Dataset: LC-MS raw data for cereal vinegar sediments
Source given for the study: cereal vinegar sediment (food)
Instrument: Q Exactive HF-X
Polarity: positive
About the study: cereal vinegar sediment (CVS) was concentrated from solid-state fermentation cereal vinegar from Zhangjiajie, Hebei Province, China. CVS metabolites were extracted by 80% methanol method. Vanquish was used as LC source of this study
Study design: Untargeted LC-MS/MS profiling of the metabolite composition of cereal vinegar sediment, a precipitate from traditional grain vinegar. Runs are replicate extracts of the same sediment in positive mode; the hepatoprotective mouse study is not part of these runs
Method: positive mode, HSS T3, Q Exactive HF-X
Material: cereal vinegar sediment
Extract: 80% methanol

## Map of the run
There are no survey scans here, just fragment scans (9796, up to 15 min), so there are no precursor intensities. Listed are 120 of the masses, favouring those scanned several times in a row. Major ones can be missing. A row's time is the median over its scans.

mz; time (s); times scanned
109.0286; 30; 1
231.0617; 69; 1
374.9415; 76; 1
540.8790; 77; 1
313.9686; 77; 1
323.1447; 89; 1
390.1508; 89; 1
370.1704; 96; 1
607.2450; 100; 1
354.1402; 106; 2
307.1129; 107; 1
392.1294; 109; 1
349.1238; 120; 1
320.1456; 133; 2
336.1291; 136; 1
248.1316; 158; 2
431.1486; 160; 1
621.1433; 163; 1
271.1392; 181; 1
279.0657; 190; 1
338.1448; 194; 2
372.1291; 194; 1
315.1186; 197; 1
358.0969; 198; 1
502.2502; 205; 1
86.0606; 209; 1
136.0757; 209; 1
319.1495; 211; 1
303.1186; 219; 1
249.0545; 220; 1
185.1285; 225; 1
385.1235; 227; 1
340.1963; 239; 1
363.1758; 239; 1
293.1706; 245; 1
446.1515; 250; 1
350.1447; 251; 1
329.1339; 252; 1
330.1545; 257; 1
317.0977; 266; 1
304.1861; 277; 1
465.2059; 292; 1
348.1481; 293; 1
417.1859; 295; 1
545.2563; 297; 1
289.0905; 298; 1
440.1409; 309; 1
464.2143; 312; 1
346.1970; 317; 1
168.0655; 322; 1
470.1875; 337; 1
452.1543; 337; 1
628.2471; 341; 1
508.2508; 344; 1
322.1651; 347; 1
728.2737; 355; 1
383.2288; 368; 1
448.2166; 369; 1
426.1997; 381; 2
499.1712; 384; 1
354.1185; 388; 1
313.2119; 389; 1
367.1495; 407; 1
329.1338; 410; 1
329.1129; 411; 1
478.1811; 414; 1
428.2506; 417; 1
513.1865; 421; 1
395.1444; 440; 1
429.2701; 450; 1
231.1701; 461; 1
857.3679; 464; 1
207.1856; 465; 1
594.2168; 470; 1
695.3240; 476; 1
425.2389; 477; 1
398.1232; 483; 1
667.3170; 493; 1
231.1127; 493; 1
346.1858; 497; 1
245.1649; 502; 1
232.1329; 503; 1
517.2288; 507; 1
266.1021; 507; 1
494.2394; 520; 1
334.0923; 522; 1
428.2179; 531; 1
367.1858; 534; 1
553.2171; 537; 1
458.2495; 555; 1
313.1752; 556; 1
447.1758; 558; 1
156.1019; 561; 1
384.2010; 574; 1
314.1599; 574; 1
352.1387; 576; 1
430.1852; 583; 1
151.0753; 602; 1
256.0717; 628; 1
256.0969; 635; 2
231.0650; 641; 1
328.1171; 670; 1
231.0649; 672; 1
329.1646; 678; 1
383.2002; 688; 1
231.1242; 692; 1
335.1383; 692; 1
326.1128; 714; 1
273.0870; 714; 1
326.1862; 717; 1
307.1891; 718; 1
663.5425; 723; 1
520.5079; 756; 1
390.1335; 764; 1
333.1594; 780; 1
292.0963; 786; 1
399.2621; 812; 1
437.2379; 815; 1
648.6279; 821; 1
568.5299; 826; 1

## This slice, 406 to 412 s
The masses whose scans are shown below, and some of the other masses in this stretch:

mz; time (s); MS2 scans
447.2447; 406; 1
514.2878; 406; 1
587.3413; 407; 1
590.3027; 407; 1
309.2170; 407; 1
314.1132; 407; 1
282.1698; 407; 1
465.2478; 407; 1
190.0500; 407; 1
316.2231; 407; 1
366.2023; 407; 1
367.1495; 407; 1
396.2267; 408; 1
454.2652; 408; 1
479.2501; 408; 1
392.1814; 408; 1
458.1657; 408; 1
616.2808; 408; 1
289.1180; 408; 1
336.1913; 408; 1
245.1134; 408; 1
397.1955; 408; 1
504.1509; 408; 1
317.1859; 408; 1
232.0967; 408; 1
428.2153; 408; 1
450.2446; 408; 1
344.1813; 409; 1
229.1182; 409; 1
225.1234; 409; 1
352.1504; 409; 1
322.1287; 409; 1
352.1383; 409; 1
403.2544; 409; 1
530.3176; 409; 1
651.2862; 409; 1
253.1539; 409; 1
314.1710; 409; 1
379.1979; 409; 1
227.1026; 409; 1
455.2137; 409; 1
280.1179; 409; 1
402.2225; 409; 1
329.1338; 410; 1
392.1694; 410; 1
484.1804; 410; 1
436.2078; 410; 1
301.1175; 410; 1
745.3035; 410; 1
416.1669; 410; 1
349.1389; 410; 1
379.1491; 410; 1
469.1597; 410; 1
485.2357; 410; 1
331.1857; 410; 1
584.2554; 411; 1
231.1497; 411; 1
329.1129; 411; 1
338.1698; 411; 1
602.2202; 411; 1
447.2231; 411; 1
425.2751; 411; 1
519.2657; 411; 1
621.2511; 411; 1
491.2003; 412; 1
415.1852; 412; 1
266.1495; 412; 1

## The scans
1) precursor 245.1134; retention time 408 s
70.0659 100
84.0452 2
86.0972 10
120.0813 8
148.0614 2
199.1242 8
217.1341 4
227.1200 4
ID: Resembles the [M+H]+ spectrum of Isoleucylglutamate (CCC(C)C(N)C(=O)NC(CCC(=O)O)C(=O)O, m/z 261.1445); the precursor differs by -CH4. (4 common, 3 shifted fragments) Ion C10H17N2O5+, neutral C10H16N2O5. Treat the relationship as a lead only.
Annotated peaks:
m/z 70.0659 C4H8N+
m/z 84.0452 C4H6NO+
m/z 86.0972 C5H12N+
m/z 120.0813 C8H10N+
m/z 148.0614 C5H10NO4+ loss of C5H7NO

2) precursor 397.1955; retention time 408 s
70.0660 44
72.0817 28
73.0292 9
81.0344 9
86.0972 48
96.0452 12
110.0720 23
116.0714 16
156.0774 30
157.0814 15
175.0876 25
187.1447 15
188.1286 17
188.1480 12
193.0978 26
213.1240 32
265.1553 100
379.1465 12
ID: Losses from the precursor: C5H8O4 to 265.1553. Low-mass fragments fit 156.0774 C6H10N3O2+, 116.0714 C5H10NO2+, 110.0720 C5H8N3+, 96.0452 C5H6NO+, 86.0972 C5H12N+, 81.0344 C5H5O+, 73.0292 C3H5O2+, 72.0817 C4H10N+, 70.0660 C4H8N+. Often a marker: 110.0720 (histidine immonium), 86.0972 (leucine or isoleucine immonium), 70.0660 (proline immonium); isomers are possible.

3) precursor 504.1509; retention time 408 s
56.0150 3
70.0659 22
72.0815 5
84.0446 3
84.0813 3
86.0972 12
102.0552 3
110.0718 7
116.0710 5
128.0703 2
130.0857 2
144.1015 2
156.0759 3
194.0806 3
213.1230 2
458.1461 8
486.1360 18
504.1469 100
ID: Low-mass fragments fit 116.0710 C5H10NO2+, 110.0718 C5H8N3+, 102.0552 C4H8NO2+, 86.0972 C5H12N+, 84.0813 C5H10N+, 84.0446 C4H6NO+, 72.0815 C4H10N+, 70.0659 C4H8N+. Often a marker: 110.0718 (histidine immonium), 86.0972 (leucine or isoleucine immonium), 84.0813 (lysine or pipecolate immonium); isomers are possible.

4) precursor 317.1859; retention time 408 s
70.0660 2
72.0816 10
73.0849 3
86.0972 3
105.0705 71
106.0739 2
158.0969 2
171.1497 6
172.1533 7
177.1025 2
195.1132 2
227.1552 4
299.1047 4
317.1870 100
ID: Best formula C18H24N2O3 as [M+H]+; not identified further.
Annotated peaks:
m/z 72.0816 C4H10N+
m/z 105.0705 C8H9+
m/z 171.1497 C9H19N2O+
m/z 227.1552 C15H19N2+ loss of C3H6O3
m/z 317.1870 C18H25N2O3+ precursor

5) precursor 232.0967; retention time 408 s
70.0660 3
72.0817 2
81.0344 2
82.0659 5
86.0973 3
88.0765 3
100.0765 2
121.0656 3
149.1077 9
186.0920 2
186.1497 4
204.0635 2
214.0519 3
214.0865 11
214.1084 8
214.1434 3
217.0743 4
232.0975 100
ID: Tentative composition C13H14NO3+. Possibly formed in the source. Confidence 0.72.
Annotated peaks:
m/z 70.0660 C4H8N+
m/z 81.0344 C5H5O+
m/z 82.0659 C5H8N+
m/z 100.0765 C5H10NO+
m/z 121.0656 C8H9O+
m/z 186.0920 C12H12NO+ loss of CH2O2
m/z 214.0865 C13H12NO2+ loss of H2O
m/z 217.0743 C12H11NO3+•
m/z 232.0975 C13H14NO3+ precursor

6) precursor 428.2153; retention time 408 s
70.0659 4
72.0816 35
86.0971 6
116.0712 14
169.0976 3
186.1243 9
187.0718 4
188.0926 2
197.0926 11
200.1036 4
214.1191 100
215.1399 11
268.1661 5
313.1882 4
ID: Tentative composition C21H31N3NaO5+. Another ion of the same compound would help confirm this. Confidence 0.62.
Annotated peaks:
m/z 72.0816 C4H10N+
m/z 86.0971 C5H12N+
m/z 116.0712 C5H10NO2+
m/z 186.1243 C8H16N3O2+
m/z 197.0926 C9H13N2O3+
m/z 214.1191 C9H16N3O3+
m/z 215.1399 C10H19N2O3+
m/z 268.1661 C13H22N3O3+

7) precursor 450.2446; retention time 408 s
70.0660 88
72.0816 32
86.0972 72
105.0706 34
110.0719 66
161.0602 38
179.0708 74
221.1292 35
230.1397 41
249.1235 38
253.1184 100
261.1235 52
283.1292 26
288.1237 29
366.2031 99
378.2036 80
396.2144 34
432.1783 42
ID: Losses from the precursor: 3 H2O to 396.2144. Low-mass fragments fit 110.0719 C5H8N3+, 105.0706 C8H9+, 86.0972 C5H12N+, 72.0816 C4H10N+, 70.0660 C4H8N+. Often a marker: 110.0719 (histidine immonium), 86.0972 (leucine or isoleucine immonium), 70.0660 (proline immonium); isomers are possible.

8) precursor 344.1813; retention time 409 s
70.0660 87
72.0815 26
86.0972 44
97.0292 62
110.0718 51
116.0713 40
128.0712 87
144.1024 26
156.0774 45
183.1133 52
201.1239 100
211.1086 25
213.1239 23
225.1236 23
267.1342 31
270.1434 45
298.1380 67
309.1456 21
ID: Likely formula C15H25N3O6 ([M+H]+, ion C15H26N3O6+). Confidence 0.98.
Annotated peaks:
m/z 70.0660 C4H8N+
m/z 72.0815 C4H10N+
m/z 86.0972 C5H12N+
m/z 97.0292 C5H5O2+
m/z 110.0718 C5H8N3+
m/z 116.0713 C5H10NO2+
m/z 128.0712 C6H10NO2+
m/z 144.1024 C7H14NO2+
m/z 156.0774 C6H10N3O2+
m/z 183.1133 C9H15N2O2+
m/z 201.1239 C9H17N2O3+
m/z 211.1086 C10H15N2O3+
m/z 213.1239 C10H17N2O3+
m/z 225.1236 C11H17N2O3+
m/z 267.1342 C13H19N2O4+ loss of C2H7NO2
m/z 309.1456 C15H21N2O5+ loss of H2O + NH3

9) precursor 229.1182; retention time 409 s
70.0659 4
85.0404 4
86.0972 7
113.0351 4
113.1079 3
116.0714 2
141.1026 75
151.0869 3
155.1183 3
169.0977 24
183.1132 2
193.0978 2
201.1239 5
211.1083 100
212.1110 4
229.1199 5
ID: The ion is C10H17N2O4+. Confidence 1.00. Class: Carboxylic acids and derivatives. Possibly formed in the source.
Annotated peaks:
m/z 70.0659 C4H8N+
m/z 86.0972 C5H12N+
m/z 113.0351 C4H5N2O2+
m/z 141.1026 C7H13N2O+ loss of C3H4O3
m/z 169.0977 C8H13N2O2+ loss of C2H4O2
m/z 201.1239 C9H17N2O3+ loss of CO
m/z 211.1083 C10H15N2O3+ loss of H2O
m/z 229.1199 C10H17N2O4+ precursor

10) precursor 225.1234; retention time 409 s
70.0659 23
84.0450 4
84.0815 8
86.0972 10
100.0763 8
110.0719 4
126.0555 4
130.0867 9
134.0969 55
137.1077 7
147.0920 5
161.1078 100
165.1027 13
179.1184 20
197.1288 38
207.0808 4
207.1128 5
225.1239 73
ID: The ion is C11H17N2O3+. Confidence 0.92. Class: Carboxylic acids and derivatives.
Annotated peaks:
m/z 70.0659 C4H8N+
m/z 84.0450 C4H6NO+
m/z 84.0815 C5H10N+
m/z 86.0972 C5H12N+
m/z 100.0763 C5H10NO+
m/z 126.0555 C6H8NO2+ loss of C5H9NO
m/z 130.0867 C6H12NO2+ loss of C5H5NO
m/z 134.0969 C9H12N+ loss of C2H5NO3
m/z 137.1077 C8H13N2+ loss of C3H4O3
m/z 147.0920 C9H11N2+ loss of C2H6O3
m/z 161.1078 C10H13N2+ loss of CH2O2 + H2O
m/z 165.1027 C9H13N2O+ loss of C2H4O2
m/z 179.1184 C10H15N2O+ loss of CH2O2
m/z 197.1288 C10H17N2O2+ loss of CO
m/z 207.1128 C11H15N2O2+ loss of H2O
m/z 225.1239 C11H17N2O3+ precursor

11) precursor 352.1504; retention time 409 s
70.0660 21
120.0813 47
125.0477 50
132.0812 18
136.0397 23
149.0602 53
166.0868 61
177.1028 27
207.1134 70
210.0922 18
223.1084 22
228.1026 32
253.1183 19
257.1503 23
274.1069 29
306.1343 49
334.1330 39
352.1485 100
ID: Losses from the precursor: C5H7NO3 to 223.1084. Low-mass fragments fit 132.0812 C9H10N+, 120.0813 C8H10N+, 70.0660 C4H8N+. Often a marker: 120.0813 (phenylalanine immonium), 70.0660 (proline immonium); isomers are possible. Formula candidates: C16H22N3O6+ 0.44.

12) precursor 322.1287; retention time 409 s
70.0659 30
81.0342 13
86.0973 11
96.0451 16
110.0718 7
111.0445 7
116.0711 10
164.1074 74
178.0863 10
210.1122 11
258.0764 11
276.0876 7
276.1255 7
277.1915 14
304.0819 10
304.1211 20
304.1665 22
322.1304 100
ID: The ion is C16H20NO6+. Confidence 0.99.
Annotated peaks:
m/z 70.0659 C4H8N+
m/z 81.0342 C5H5O+
m/z 86.0973 C5H12N+
m/z 96.0451 C5H6NO+
m/z 111.0445 C6H7O2+
m/z 116.0711 C5H10NO2+
m/z 164.1074 C10H14NO+
m/z 178.0863 C10H12NO2+
m/z 258.0764 C14H12NO4+
m/z 276.0876 C14H14NO5+ loss of C2H6O
m/z 322.1304 C16H20NO6+ precursor

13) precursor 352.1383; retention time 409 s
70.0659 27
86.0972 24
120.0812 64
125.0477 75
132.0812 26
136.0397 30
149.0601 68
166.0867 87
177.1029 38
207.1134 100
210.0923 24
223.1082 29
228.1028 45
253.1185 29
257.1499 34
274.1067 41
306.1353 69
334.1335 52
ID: The ion is C17H22NO7+. Confidence 0.99.
Annotated peaks:
m/z 70.0659 C4H8N+
m/z 86.0972 C5H12N+
m/z 120.0812 C8H10N+
m/z 125.0477 C6H7NO2+•
m/z 132.0812 C9H10N+
m/z 136.0397 C7H6NO2+
m/z 149.0601 C9H9O2+
m/z 166.0867 C9H12NO2+
m/z 210.0923 C14H12NO+
m/z 228.1028 C14H14NO2+
m/z 274.1067 C12H18O7+•
m/z 306.1353 C16H20NO5+ loss of CH2O2

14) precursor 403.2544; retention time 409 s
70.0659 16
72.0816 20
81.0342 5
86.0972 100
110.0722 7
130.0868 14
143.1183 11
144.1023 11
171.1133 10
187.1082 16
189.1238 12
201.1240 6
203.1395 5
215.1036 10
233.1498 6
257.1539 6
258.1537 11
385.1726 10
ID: Low-mass fragments fit 171.1133 C8H15N2O2+, 144.1023 C7H14NO2+, 143.1183 C7H15N2O+, 130.0868 C6H12NO2+, 86.0972 C5H12N+, 81.0342 C5H5O+, 72.0816 C4H10N+, 70.0659 C4H8N+. Often a marker: 86.0972 (leucine or isoleucine immonium), 70.0659 (proline immonium); isomers are possible. Formula candidates: C18H35N4O6+ 0.30.

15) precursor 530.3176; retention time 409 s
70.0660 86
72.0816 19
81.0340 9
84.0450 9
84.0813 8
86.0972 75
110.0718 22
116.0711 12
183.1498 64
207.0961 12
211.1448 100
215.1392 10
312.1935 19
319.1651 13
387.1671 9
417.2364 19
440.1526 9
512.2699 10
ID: Likely formula C24H43N5O8 ([M+H]+, ion C24H44N5O8+). Confidence 0.99. Class: Polypeptides.
Annotated peaks:
m/z 70.0660 C4H8N+
m/z 72.0816 C4H10N+
m/z 81.0340 C5H5O+
m/z 84.0450 C4H6NO+
m/z 84.0813 C5H10N+
m/z 86.0972 C5H12N+
m/z 110.0718 C5H8N3+
m/z 116.0711 C5H10NO2+
m/z 183.1498 C10H19N2O+
m/z 211.1448 C11H19N2O2+
m/z 215.1392 C10H19N2O3+
m/z 312.1935 C15H26N3O4+
m/z 417.2364 C18H33N4O7+

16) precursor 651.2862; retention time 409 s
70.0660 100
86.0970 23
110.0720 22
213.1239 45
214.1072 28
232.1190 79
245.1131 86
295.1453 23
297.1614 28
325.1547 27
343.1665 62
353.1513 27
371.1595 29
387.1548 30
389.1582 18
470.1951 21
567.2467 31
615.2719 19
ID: Low-mass fragments fit 110.0720 C5H8N3+, 86.0970 C5H12N+, 70.0660 C4H8N+. Often a marker: 110.0720 (histidine immonium), 86.0970 (leucine or isoleucine immonium), 70.0660 (proline immonium); isomers are possible.

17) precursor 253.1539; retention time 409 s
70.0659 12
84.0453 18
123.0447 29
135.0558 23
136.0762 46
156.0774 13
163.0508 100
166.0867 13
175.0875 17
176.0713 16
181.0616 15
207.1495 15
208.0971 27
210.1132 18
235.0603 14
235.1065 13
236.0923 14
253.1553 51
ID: Tentative composition C13H21N2O3+. This scan alone may not settle the call. Confidence 0.80.
Annotated peaks:
m/z 70.0659 C4H8N+
m/z 84.0453 C4H6NO+
m/z 123.0447 C7H7O2+
m/z 135.0558 C7H7N2O+
m/z 136.0762 C8H10NO+
m/z 166.0867 C9H12NO2+ loss of C4H9NO
m/z 175.0875 C10H11N2O+
m/z 176.0713 C10H10NO2+
m/z 181.0616 C8H9N2O3+ loss of C5H12
m/z 207.1495 C12H19N2O+ loss of CH2O2
m/z 208.0971 C11H14NO3+ loss of C2H7N
m/z 210.1132 C11H16NO3+ loss of C2H5N
m/z 253.1553 C13H21N2O3+ precursor

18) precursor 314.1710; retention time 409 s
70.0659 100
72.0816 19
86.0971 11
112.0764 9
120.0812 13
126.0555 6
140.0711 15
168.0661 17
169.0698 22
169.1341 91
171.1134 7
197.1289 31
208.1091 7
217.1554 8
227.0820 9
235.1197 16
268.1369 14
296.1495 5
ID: Likely formula C14H23N3O5 ([M+H]+, ion C14H24N3O5+). Confidence 0.97.
Annotated peaks:
m/z 70.0659 C4H8N+
m/z 72.0816 C4H10N+
m/z 86.0971 C5H12N+
m/z 112.0764 C6H10NO+
m/z 120.0812 C8H10N+
m/z 126.0555 C6H8NO2+
m/z 140.0711 C7H10NO2+
m/z 168.0661 C8H10NO3+
m/z 169.1341 C9H17N2O+
m/z 171.1134 C8H15N2O2+
m/z 197.1289 C10H17N2O2+
m/z 208.1091 C10H14N3O2+
m/z 217.1554 C10H21N2O3+ loss of C4H3NO2

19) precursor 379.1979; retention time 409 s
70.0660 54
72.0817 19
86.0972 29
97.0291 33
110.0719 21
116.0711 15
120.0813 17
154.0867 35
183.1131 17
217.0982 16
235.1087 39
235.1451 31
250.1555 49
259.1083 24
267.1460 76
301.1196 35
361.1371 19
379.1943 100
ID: Losses from the precursor: C5H7NO3 to 250.1555. Low-mass fragments fit 154.0867 C8H12NO2+, 120.0813 C8H10N+, 116.0711 C5H10NO2+, 110.0719 C5H8N3+, 97.0291 C5H5O2+, 86.0972 C5H12N+, 72.0817 C4H10N+, 70.0660 C4H8N+. Often a marker: 120.0813 (phenylalanine immonium), 110.0719 (histidine immonium), 86.0972 (leucine or isoleucine immonium); isomers are possible.

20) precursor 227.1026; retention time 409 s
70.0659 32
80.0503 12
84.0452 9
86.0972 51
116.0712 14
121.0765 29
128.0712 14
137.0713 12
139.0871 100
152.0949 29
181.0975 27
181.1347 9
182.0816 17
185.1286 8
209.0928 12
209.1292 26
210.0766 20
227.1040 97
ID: The ion is C10H15N2O4+. Confidence 1.00. Class: Carboxylic acids and derivatives.
Annotated peaks:
m/z 70.0659 C4H8N+
m/z 80.0503 C5H6N+
m/z 84.0452 C4H6NO+
m/z 86.0972 C5H12N+
m/z 116.0712 C5H10NO2+
m/z 121.0765 C7H9N2+
m/z 128.0712 C6H10NO2+ loss of C4H5NO2
m/z 137.0713 C7H9N2O+ loss of C3H6O3
m/z 139.0871 C7H11N2O+ loss of C3H4O3
m/z 152.0949 C8H12N2O+•
m/z 181.0975 C9H13N2O2+ loss of CH2O2
m/z 182.0816 C9H12NO3+ loss of CH3NO
m/z 209.0928 C10H13N2O3+ loss of H2O
m/z 210.0766 C10H12NO4+ loss of NH3
m/z 227.1040 C10H15N2O4+ precursor

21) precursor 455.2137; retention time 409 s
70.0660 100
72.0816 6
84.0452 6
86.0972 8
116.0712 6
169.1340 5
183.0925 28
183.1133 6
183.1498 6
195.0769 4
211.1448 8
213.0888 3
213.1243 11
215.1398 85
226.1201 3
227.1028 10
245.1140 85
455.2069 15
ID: Tentative composition C20H31N4O8+. The call may need more than this one scan. Confidence 0.64.
Annotated peaks:
m/z 70.0660 C4H8N+
m/z 72.0816 C4H10N+
m/z 84.0452 C4H6NO+
m/z 86.0972 C5H12N+
m/z 116.0712 C5H10NO2+
m/z 169.1340 C9H17N2O+
m/z 183.0925 C12H11N2+
m/z 183.1133 C9H15N2O2+
m/z 183.1498 C10H19N2O+
m/z 211.1448 C11H19N2O2+
m/z 213.1243 C10H17N2O3+
m/z 215.1398 C10H19N2O3+
m/z 227.1028 C10H15N2O4+
m/z 245.1140 C10H17N2O5+

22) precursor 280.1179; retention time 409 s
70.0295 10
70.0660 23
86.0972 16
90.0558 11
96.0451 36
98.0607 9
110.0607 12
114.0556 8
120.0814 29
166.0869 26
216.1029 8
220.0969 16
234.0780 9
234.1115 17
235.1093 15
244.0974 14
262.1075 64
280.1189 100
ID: Likely formula C14H17NO5 ([M+H]+, ion C14H18NO5+). Confidence 0.71.
Annotated peaks:
m/z 70.0295 C3H4NO+
m/z 70.0660 C4H8N+
m/z 86.0972 C5H12N+
m/z 90.0558 C3H8NO2+
m/z 96.0451 C5H6NO+
m/z 98.0607 C5H8NO+
m/z 110.0607 C6H8NO+
m/z 114.0556 C5H8NO2+
m/z 120.0814 C8H10N+
m/z 166.0869 C9H12NO2+
m/z 216.1029 C13H14NO2+ loss of CH2O2 + H2O
m/z 220.0969 C12H14NO3+ loss of C2H4O2
m/z 234.0780 C12H12NO4+ loss of C2H6O
m/z 244.0974 C14H14NO3+ loss of 2 H2O
m/z 262.1075 C14H16NO4+ loss of H2O
m/z 280.1189 C14H18NO5+ precursor

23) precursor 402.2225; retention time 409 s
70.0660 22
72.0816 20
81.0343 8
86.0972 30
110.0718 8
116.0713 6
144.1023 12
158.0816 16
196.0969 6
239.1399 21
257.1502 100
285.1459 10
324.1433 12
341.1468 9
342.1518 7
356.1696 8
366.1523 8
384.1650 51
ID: Low-mass fragments fit 158.0816 C7H12NO3+, 144.1023 C7H14NO2+, 116.0713 C5H10NO2+, 110.0718 C5H8N3+, 86.0972 C5H12N+, 81.0343 C5H5O+, 72.0816 C4H10N+, 70.0660 C4H8N+. Often a marker: 86.0972 (leucine or isoleucine immonium), 70.0660 (proline immonium); isomers are possible.

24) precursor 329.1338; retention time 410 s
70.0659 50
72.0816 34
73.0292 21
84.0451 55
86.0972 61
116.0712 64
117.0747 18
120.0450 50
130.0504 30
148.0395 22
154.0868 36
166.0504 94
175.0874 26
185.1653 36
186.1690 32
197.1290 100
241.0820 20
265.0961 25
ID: Formula candidates: C14H21N2O7+ 0.56. If right, neutral C14H20N2O7, [M+H]+. If C14H21N2O7+: peaks explained: 241.0820 C10H13N2O5+, 197.1290 C10H17N2O2+, 175.0874 C10H11N2O+, 166.0504 C8H8NO3+, 154.0868 C8H12NO2+, 148.0395 C8H6NO2+, 130.0504 C5H8NO3+, 120.0450 C7H6NO+, 116.0712 C5H10NO2+, 86.0972 C5H12N+, 84.0451 C4H6NO+, 73.0292 C3H5O2+, 72.0816 C4H10N+, 70.0659 C4H8N+.

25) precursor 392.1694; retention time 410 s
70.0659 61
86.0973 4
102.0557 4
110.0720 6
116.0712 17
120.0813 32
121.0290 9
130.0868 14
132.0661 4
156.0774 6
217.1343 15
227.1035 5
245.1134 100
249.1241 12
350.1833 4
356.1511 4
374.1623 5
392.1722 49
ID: Low-mass fragments fit 156.0774 C6H10N3O2+, 130.0868 C6H12NO2+, 120.0813 C8H10N+, 116.0712 C5H10NO2+, 110.0720 C5H8N3+, 70.0659 C4H8N+. Often a marker: 120.0813 (phenylalanine immonium), 70.0659 (proline immonium); isomers are possible.

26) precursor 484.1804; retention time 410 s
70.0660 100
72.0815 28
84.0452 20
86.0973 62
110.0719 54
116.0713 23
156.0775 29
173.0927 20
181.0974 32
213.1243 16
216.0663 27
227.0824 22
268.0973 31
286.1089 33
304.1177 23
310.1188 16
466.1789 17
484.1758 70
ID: Losses from the precursor: C6H12O6 to 304.1177. Low-mass fragments fit 173.0927 C7H13N2O3+, 156.0775 C6H10N3O2+, 116.0713 C5H10NO2+, 110.0719 C5H8N3+, 86.0973 C5H12N+, 84.0452 C4H6NO+, 72.0815 C4H10N+, 70.0660 C4H8N+. Often a marker: 110.0719 (histidine immonium), 86.0973 (leucine or isoleucine immonium), 84.0452 (glutamate or glutamine fragment); isomers are possible.

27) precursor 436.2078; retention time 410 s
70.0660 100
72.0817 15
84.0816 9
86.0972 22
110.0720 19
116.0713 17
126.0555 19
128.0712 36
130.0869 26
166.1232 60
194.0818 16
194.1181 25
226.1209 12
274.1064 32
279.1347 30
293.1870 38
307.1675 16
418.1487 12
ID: Likely formula C21H29N3O7 ([M+H]+, ion C21H30N3O7+). Confidence 0.72.
Annotated peaks:
m/z 70.0660 C4H8N+
m/z 72.0817 C4H10N+
m/z 84.0816 C5H10N+
m/z 86.0972 C5H12N+
m/z 110.0720 C5H8N3+
m/z 116.0713 C5H10NO2+
m/z 126.0555 C6H8NO2+
m/z 128.0712 C6H10NO2+
m/z 130.0869 C6H12NO2+
m/z 166.1232 C10H16NO+
m/z 194.0818 C10H12NO3+
m/z 194.1181 C11H16NO2+
m/z 226.1209 C12H18O4+•
m/z 274.1064 C12H18O7+•
m/z 279.1347 C14H19N2O4+
m/z 293.1870 C16H25N2O3+
m/z 307.1675 C16H23N2O4+

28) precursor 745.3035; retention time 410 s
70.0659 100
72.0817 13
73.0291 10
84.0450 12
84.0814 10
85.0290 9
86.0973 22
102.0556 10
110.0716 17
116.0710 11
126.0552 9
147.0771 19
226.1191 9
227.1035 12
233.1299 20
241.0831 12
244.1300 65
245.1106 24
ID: Low-mass fragments fit 147.0771 C5H11N2O3+, 126.0552 C6H8NO2+, 116.0710 C5H10NO2+, 110.0716 C5H8N3+, 102.0556 C4H8NO2+, 86.0973 C5H12N+, 85.0290 C4H5O2+, 84.0814 C5H10N+, 84.0450 C4H6NO+, 73.0291 C3H5O2+, 72.0817 C4H10N+, 70.0659 C4H8N+. Often a marker: 110.0716 (histidine immonium), 86.0973 (leucine or isoleucine immonium), 70.0659 (proline immonium); isomers are possible.

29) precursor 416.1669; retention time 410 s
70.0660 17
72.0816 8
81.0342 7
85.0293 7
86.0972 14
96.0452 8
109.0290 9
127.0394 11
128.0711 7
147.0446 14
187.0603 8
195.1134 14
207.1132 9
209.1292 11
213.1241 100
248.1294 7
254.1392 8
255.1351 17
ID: Low-mass fragments fit 128.0711 C6H10NO2+, 127.0394 C6H7O3+, 109.0290 C6H5O2+, 96.0452 C5H6NO+, 86.0972 C5H12N+, 85.0293 C4H5O2+, 81.0342 C5H5O+, 72.0816 C4H10N+, 70.0660 C4H8N+. Often a marker: 70.0660 (proline immonium); isomers are possible. Formula candidates: C18H30N3O4S2+ 0.18; C17H26N3O9+ 0.12.

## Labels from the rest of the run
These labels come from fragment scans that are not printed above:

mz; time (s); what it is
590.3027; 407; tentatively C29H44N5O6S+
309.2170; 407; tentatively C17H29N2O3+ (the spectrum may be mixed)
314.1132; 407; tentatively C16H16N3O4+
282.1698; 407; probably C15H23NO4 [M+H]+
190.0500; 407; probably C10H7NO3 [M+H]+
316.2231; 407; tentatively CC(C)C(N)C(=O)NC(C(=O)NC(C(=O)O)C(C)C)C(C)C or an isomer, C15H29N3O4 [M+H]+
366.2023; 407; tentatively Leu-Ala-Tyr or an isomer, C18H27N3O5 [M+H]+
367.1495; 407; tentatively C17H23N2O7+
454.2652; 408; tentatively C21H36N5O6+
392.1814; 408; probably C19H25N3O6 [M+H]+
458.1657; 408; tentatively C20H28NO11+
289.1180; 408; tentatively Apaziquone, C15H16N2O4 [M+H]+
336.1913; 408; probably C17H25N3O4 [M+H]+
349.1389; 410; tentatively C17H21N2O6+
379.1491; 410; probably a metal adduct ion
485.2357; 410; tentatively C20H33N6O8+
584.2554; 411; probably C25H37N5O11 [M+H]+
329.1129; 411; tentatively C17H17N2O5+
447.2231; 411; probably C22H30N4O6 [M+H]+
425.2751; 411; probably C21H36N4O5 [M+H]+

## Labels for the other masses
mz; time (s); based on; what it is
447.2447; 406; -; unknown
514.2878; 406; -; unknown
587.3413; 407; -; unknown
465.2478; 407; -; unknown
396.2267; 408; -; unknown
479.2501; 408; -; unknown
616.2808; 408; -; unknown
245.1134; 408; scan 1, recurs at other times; probably C10H16N2O5 [M+H]+ (perhaps background, or a peak's tail)
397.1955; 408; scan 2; unknown
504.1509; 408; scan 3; unknown
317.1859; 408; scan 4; probably C18H24N2O3 [M+H]+
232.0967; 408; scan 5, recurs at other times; tentatively C13H14NO3+ (perhaps background, or a peak's tail)
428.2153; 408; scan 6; tentatively C21H31N3NaO5+
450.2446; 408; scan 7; unknown
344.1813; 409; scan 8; probably C15H25N3O6 [M+H]+
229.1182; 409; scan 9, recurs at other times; C10H17N2O4+ (perhaps background, or a peak's tail)
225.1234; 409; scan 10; C11H17N2O3+
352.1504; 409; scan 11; unknown
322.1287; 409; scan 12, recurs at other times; C16H20NO6+ (perhaps background, or a peak's tail)
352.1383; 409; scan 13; C17H22NO7+
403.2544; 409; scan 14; unknown
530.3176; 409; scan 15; probably C24H43N5O8 [M+H]+
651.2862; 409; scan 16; unknown
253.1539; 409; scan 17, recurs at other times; tentatively C13H21N2O3+ (perhaps background, or a peak's tail)
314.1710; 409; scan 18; probably C14H23N3O5 [M+H]+
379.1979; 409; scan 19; unknown
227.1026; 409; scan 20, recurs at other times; C10H15N2O4+ (perhaps background, or a peak's tail)
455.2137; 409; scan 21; tentatively C20H31N4O8+
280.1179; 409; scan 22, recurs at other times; probably C14H17NO5 [M+H]+ (perhaps background, or a peak's tail)
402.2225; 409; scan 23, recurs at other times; unknown (perhaps background, or a peak's tail)
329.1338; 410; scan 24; unknown
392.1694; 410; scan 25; unknown
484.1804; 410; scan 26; unknown
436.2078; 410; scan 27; probably C21H29N3O7 [M+H]+
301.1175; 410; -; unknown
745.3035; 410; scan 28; unknown
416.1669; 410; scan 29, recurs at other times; unknown (perhaps background, or a peak's tail)
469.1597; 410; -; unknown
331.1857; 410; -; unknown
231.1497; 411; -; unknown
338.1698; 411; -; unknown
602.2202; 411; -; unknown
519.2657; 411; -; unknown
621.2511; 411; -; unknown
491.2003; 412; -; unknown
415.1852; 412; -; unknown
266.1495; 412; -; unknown